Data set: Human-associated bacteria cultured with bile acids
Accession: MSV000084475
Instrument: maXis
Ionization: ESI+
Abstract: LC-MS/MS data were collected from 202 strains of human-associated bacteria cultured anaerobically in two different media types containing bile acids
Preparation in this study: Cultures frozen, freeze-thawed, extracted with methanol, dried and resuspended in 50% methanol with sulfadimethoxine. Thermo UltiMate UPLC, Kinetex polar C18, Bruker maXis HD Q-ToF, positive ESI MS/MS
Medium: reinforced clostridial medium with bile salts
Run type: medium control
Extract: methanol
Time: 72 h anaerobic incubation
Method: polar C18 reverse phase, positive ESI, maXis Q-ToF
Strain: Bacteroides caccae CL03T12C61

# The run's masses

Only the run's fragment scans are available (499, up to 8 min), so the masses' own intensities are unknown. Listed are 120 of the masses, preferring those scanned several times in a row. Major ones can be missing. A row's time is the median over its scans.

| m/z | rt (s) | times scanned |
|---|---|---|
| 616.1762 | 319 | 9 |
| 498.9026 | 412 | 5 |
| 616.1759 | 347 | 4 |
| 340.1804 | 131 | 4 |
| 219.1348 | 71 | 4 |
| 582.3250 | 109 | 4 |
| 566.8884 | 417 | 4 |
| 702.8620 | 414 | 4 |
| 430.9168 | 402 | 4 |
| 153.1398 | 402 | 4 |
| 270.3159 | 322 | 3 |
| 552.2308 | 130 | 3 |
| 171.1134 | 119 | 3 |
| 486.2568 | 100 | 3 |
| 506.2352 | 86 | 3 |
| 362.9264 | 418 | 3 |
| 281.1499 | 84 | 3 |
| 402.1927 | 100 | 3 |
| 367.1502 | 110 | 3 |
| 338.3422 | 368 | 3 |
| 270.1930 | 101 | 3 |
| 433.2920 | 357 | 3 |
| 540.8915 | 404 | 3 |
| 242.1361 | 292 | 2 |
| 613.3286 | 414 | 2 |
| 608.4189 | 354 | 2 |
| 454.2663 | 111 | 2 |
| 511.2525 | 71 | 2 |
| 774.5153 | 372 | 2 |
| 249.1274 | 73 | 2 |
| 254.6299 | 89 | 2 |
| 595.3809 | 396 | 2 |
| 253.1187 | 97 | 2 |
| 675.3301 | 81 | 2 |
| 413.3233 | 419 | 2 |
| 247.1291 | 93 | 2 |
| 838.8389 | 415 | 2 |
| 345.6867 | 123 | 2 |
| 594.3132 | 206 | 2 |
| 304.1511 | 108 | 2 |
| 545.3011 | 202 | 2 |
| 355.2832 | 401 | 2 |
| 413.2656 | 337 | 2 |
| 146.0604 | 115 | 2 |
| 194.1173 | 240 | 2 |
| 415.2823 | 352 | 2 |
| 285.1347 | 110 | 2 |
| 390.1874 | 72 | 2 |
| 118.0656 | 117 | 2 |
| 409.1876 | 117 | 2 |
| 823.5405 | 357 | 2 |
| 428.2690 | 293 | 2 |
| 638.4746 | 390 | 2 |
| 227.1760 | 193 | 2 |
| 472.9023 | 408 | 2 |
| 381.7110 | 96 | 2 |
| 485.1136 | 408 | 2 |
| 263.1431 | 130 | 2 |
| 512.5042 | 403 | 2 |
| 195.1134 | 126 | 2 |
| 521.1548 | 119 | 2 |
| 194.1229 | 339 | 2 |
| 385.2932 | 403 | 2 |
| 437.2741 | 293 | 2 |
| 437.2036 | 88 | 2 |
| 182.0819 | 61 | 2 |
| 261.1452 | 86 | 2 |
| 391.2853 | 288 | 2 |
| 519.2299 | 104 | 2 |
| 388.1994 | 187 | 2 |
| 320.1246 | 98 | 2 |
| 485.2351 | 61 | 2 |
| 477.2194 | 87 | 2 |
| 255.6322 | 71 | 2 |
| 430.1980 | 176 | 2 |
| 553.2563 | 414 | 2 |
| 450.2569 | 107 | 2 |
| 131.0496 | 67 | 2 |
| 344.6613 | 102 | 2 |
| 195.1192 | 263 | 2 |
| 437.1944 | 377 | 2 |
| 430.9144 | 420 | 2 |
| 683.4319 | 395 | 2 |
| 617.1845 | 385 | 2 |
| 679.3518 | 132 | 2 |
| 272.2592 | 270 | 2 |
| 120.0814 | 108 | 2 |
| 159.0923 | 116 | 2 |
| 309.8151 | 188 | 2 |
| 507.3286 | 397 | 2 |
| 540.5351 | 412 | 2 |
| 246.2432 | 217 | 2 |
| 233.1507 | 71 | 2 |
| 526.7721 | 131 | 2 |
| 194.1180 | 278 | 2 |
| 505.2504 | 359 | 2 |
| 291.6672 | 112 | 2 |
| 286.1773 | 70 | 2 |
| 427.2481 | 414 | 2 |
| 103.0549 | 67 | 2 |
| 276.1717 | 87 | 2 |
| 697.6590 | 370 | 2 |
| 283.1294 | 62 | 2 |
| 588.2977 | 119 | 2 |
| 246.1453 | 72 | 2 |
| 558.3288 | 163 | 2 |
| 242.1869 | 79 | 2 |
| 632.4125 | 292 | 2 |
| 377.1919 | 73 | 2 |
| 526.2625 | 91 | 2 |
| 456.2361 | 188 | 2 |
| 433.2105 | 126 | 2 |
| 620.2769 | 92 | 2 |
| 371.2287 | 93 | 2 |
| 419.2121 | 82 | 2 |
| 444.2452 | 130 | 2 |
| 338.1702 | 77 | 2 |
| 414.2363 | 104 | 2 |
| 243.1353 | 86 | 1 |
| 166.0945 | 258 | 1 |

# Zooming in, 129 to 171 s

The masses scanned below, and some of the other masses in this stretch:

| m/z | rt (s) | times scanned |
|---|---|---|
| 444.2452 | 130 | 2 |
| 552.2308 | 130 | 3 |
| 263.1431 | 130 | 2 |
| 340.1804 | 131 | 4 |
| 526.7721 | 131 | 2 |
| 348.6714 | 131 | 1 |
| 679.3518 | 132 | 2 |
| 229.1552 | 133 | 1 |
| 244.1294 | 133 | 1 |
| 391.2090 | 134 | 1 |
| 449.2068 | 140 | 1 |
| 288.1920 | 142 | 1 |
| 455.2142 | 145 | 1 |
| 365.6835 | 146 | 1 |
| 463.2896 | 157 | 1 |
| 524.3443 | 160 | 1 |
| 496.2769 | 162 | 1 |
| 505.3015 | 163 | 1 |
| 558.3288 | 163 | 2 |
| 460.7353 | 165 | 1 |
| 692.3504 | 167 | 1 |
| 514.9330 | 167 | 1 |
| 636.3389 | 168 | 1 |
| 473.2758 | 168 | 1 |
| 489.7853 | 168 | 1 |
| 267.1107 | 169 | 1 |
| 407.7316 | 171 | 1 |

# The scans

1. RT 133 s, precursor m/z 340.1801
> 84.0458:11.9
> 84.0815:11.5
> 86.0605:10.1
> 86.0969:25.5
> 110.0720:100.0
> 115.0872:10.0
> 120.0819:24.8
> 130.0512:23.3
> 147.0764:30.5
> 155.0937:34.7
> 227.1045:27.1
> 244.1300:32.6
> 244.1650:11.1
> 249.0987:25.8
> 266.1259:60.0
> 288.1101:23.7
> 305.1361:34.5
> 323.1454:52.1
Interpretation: Fragments with one fitting formula: 115.0872 C5H11N2O+, 86.0969 C5H12N+, 86.0605 C4H8NO+, 84.0815 C5H10N+. Possible markers: 86.0969 (leucine or isoleucine immonium). No confident formula. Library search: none.

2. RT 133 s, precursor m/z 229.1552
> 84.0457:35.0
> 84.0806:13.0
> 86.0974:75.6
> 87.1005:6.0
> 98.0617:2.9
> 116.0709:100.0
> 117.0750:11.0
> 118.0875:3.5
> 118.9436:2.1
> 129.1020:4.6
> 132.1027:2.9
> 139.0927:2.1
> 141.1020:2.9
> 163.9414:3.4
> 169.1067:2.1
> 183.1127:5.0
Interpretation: Ion formula C11H21N2O3+; adduct and structure open. A better scan would help confirm this.

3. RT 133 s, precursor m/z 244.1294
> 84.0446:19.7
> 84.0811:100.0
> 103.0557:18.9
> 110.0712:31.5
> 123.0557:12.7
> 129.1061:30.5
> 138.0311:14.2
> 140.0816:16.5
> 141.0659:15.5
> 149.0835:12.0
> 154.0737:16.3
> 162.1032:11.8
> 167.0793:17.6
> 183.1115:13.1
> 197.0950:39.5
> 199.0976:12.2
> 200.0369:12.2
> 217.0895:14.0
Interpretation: Best ion formula, uncertain: C10H18N3O4+. A better scan would help confirm this.

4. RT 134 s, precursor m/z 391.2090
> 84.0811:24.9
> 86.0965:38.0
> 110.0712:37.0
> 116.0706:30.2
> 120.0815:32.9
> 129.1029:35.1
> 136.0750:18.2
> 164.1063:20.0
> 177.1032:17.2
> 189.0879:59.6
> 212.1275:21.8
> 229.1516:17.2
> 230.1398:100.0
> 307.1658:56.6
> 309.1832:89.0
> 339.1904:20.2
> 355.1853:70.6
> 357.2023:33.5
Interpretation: Likely formula C17H30N2O8 ([M+H]+, ion C17H31N2O8+). (p = 0.84). Class: Carboxylic acids and derivatives. A better scan would help confirm this.
Fragment ions:
  84.0811 = C5H10N+
  86.0965 = C5H12N+
  116.0706 = C5H10NO2+
  120.0815 = C8H10N+
  129.1029 = C6H13N2O+
  136.0750 = C8H10NO+
  164.1063 = C10H14NO+
  177.1032 = C10H13N2O+
  189.0879 = C7H13N2O4+
  212.1275 = C11H18NO3+
  230.1398 = C11H20NO4+
  307.1658 = C16H23N2O4+
  355.1853 = C17H27N2O6+ (2 H2O lost)
Possible structures for C17H30N2O8 [M+H]+ (probability):
  CC(C)CC(NCC(=O)C(O)C(O)C(O)CO)C(=O)N1CCCC1C(=O)O (in silico) 14%
  none of these 86%

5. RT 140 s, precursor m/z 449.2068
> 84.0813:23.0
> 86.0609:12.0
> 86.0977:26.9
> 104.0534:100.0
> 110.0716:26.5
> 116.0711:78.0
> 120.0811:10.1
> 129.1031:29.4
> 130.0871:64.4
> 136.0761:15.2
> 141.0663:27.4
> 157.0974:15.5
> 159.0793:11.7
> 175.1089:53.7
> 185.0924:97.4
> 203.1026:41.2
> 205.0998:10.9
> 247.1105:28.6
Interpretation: [M+H]+ of C18H32N4O7S; a weak lead is CSCCC(NC(=O)C(NC(=O)C(N)C(C)O)C(C)O)C(=O)N1CCCC1C(=O)O or something close to it. (p = 0.57). Class: Carboxylic acids and derivatives.
Fragment ions:
  84.0813 = C5H10N+
  86.0609 = C4H8NO+
  104.0534 = C4H10NS+
  110.0716 = C5H8N3+
  116.0711 = C5H10NO2+
  120.0811 = C8H10N+
  129.1031 = C6H13N2O+
  130.0871 = C6H12NO2+
  136.0761 = C8H10NO+
  141.0663 = C6H9N2O2+
  157.0974 = C7H13N2O2+
  159.0793 = C9H9N3+•
  185.0924 = C8H13N2O3+
  203.1026 = C8H15N2O4+
  205.0998 = C8H17N2O2S+
  247.1105 = C10H19N2O3S+

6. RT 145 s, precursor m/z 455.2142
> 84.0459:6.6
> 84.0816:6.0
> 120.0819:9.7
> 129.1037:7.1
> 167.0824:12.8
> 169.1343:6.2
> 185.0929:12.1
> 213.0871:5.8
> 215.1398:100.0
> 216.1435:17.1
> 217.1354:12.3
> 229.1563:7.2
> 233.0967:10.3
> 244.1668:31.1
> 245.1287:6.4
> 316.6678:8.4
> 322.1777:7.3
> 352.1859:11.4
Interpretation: Best ion formula, uncertain: C20H31N4O8+. (p = 0.84).
Fragment ions:
  84.0816 = C5H10N+
  167.0824 = C8H11N2O2+
  169.1343 = C9H17N2O+
  185.0929 = C8H13N2O3+
  213.0871 = C9H13N2O4+
  215.1398 = C10H19N2O3+
  233.0967 = C17H13O+
  245.1287 = C14H17N2O2+
  352.1859 = C17H26N3O5+

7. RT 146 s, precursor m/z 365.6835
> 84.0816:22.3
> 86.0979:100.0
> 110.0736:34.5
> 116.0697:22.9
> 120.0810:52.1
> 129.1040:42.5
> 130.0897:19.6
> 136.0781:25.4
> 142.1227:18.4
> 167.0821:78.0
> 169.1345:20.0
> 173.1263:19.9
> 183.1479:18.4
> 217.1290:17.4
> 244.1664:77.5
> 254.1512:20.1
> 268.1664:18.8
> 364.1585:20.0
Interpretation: Fragments with one fitting formula: 120.0810 C8H10N+, 116.0697 C5H10NO2+, 84.0816 C5H10N+. Possible markers: 120.0810 (phenylalanine immonium), 84.0816 (lysine or pipecolate immonium). No confident formula. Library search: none.

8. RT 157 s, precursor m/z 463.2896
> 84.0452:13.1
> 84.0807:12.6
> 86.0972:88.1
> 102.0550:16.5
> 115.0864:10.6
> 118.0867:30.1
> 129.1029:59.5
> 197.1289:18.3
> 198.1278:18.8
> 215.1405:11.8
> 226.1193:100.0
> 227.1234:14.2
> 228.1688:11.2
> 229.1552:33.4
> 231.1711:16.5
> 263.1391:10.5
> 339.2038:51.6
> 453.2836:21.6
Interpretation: Fragments with one fitting formula: 129.1029 C6H13N2O+, 118.0867 C5H12NO2+, 115.0864 C5H11N2O+, 102.0550 C4H8NO2+, 86.0972 C5H12N+, 84.0807 C5H10N+, 84.0452 C4H6NO+. Possible markers: 86.0972 (leucine or isoleucine immonium). No confident formula. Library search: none.

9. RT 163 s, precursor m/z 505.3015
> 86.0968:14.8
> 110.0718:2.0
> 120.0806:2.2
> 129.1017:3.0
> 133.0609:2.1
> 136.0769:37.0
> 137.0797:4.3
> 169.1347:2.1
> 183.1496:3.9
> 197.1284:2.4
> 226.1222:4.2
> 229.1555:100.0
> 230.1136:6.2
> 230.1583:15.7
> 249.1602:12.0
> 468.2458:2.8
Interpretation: [M+H]+ of C26H40N4O6; a weak lead is CCC(C)C(NC(=O)C1CCCN1C(=O)C(NC(=O)C(N)Cc1ccc(O)cc1)C(C)CC)C(=O)O or something close to it. (p = 0.53).
Fragment ions:
  86.0968 = C5H12N+
  226.1222 = C15H16NO+
  229.1555 = C11H21N2O3+
  230.1136 = C9H16N3O4+
  249.1602 = C14H21N2O2+
Possible structures for C26H40N4O6 [M+H]+ (probability):
  CCC(C)C(NC(=O)C1CCCN1C(=O)C(NC(=O)C(N)Cc1ccc(O)cc1)C(C)CC)C(=O)O 38%
  CCC(C)C(NC(=O)C1CCCN1C(=O)C(CC(C)C)NC(=O)C(N)Cc1ccc(O)cc1)C(=O)O (in silico) 3%
  CCC(C)C(NC(=O)C(N)Cc1ccc(O)cc1)C(=O)N1CCCC1C(=O)NC(CC(C)C)C(=O)O (in silico) 3%
  none of these 56%

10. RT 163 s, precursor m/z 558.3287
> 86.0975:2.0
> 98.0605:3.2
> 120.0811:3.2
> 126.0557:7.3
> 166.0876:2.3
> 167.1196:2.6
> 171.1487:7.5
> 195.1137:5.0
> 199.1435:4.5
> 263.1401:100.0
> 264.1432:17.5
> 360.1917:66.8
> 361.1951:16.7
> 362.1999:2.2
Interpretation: Likely CC(C)C(N)C(=O)NC(C(=O)N1CCCC1C(=O)N1CCCC1C(=O)NC(Cc1ccccc1)C(=O)O)C(C)C or a close isomer (C29H43N5O6, [M+H]+). (p = 0.78). Class: Polypeptides.
Fragment ions:
  126.0557 = C6H8NO2+
  171.1487 = C9H19N2O+
  195.1137 = C10H15N2O2+
  199.1435 = C10H19N2O2+
  263.1401 = C14H19N2O3+
  360.1917 = C19H26N3O4+

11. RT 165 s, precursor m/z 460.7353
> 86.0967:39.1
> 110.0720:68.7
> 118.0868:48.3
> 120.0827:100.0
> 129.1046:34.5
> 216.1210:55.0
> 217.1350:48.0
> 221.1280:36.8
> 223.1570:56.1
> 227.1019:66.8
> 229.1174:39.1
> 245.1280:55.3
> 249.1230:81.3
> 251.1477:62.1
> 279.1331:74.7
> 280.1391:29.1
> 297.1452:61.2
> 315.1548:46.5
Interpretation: Fragments with one fitting formula: 118.0868 C5H12NO2+, 86.0967 C5H12N+. Possible markers: 86.0967 (leucine or isoleucine immonium). No confident formula. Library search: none.

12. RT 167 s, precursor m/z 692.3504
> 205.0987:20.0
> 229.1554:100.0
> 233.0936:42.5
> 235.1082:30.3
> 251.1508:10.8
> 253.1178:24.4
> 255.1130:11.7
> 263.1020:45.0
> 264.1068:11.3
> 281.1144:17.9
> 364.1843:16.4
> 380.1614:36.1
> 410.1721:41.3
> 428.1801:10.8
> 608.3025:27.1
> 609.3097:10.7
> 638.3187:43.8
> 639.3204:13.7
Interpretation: Precursor loses 3 H2O to 638.3187. No confident formula. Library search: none.

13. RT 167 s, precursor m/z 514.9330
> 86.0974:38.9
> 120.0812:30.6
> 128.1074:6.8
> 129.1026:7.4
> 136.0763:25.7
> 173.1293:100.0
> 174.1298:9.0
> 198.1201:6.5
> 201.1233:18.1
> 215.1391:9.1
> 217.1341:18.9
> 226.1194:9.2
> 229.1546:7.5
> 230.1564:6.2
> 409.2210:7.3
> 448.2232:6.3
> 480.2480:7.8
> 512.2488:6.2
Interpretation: Fragments with one fitting formula: 136.0763 C8H10NO+, 129.1026 C6H13N2O+, 128.1074 C7H14NO+, 120.0812 C8H10N+. Possible markers: 136.0763 (tyrosine immonium), 120.0812 (phenylalanine immonium). No confident formula. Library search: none.

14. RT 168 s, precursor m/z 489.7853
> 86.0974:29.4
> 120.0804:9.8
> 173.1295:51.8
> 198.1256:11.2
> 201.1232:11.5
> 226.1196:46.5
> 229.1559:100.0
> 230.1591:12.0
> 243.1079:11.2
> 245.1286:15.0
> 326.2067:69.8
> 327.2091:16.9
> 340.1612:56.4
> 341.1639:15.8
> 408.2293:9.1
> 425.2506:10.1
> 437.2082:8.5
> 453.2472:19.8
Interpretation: Fragments with one fitting formula: 120.0804 C8H10N+. No confident formula. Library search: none.

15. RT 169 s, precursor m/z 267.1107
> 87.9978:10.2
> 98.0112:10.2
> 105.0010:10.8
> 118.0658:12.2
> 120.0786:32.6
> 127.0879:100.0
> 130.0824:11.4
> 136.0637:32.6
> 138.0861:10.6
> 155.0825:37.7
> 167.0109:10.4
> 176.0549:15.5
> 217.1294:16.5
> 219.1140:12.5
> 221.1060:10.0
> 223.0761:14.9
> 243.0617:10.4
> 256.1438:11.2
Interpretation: Best ion formula, uncertain: C11H15N4O4+. A better scan would help confirm this.

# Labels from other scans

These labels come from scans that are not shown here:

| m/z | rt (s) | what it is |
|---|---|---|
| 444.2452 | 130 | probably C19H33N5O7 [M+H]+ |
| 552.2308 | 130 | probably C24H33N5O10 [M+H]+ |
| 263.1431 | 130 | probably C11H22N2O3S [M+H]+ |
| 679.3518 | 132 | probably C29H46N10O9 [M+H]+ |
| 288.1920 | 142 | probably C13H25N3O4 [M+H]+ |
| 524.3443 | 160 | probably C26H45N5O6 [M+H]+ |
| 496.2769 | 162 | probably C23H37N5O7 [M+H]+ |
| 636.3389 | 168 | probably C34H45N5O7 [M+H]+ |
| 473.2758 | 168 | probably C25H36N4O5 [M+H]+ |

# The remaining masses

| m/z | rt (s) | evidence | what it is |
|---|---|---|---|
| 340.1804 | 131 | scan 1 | not assigned |
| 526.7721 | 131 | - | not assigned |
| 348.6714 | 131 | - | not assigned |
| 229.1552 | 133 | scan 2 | probably C11H21N2O3+ |
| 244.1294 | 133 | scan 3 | tentatively C10H18N3O4+ |
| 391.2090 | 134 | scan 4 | probably C17H30N2O8 [M+H]+ |
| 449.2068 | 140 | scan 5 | tentatively CSCCC(NC(=O)C(NC(=O)C(N)C(C)O)C(C)O)C(=O)N1CCCC1C(=O)O or an isomer, C18H32N4O7S [M+H]+ |
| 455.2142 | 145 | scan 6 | tentatively C20H31N4O8+ |
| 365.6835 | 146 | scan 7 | not assigned |
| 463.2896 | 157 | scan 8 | not assigned |
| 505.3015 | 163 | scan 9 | tentatively CCC(C)C(NC(=O)C1CCCN1C(=O)C(NC(=O)C(N)Cc1ccc(O)cc1)C(C)CC)C(=O)O or an isomer, C26H40N4O6 [M+H]+ |
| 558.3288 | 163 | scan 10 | likely CC(C)C(N)C(=O)NC(C(=O)N1CCCC1C(=O)N1CCCC1C(=O)NC(Cc1ccccc1)C(=O)O)C(C)C or an isomer, C29H43N5O6 [M+H]+ |
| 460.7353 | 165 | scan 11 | not assigned |
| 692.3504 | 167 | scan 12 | not assigned |
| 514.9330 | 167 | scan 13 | not assigned |
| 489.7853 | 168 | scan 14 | not assigned |
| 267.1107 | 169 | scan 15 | tentatively C11H15N4O4+ |
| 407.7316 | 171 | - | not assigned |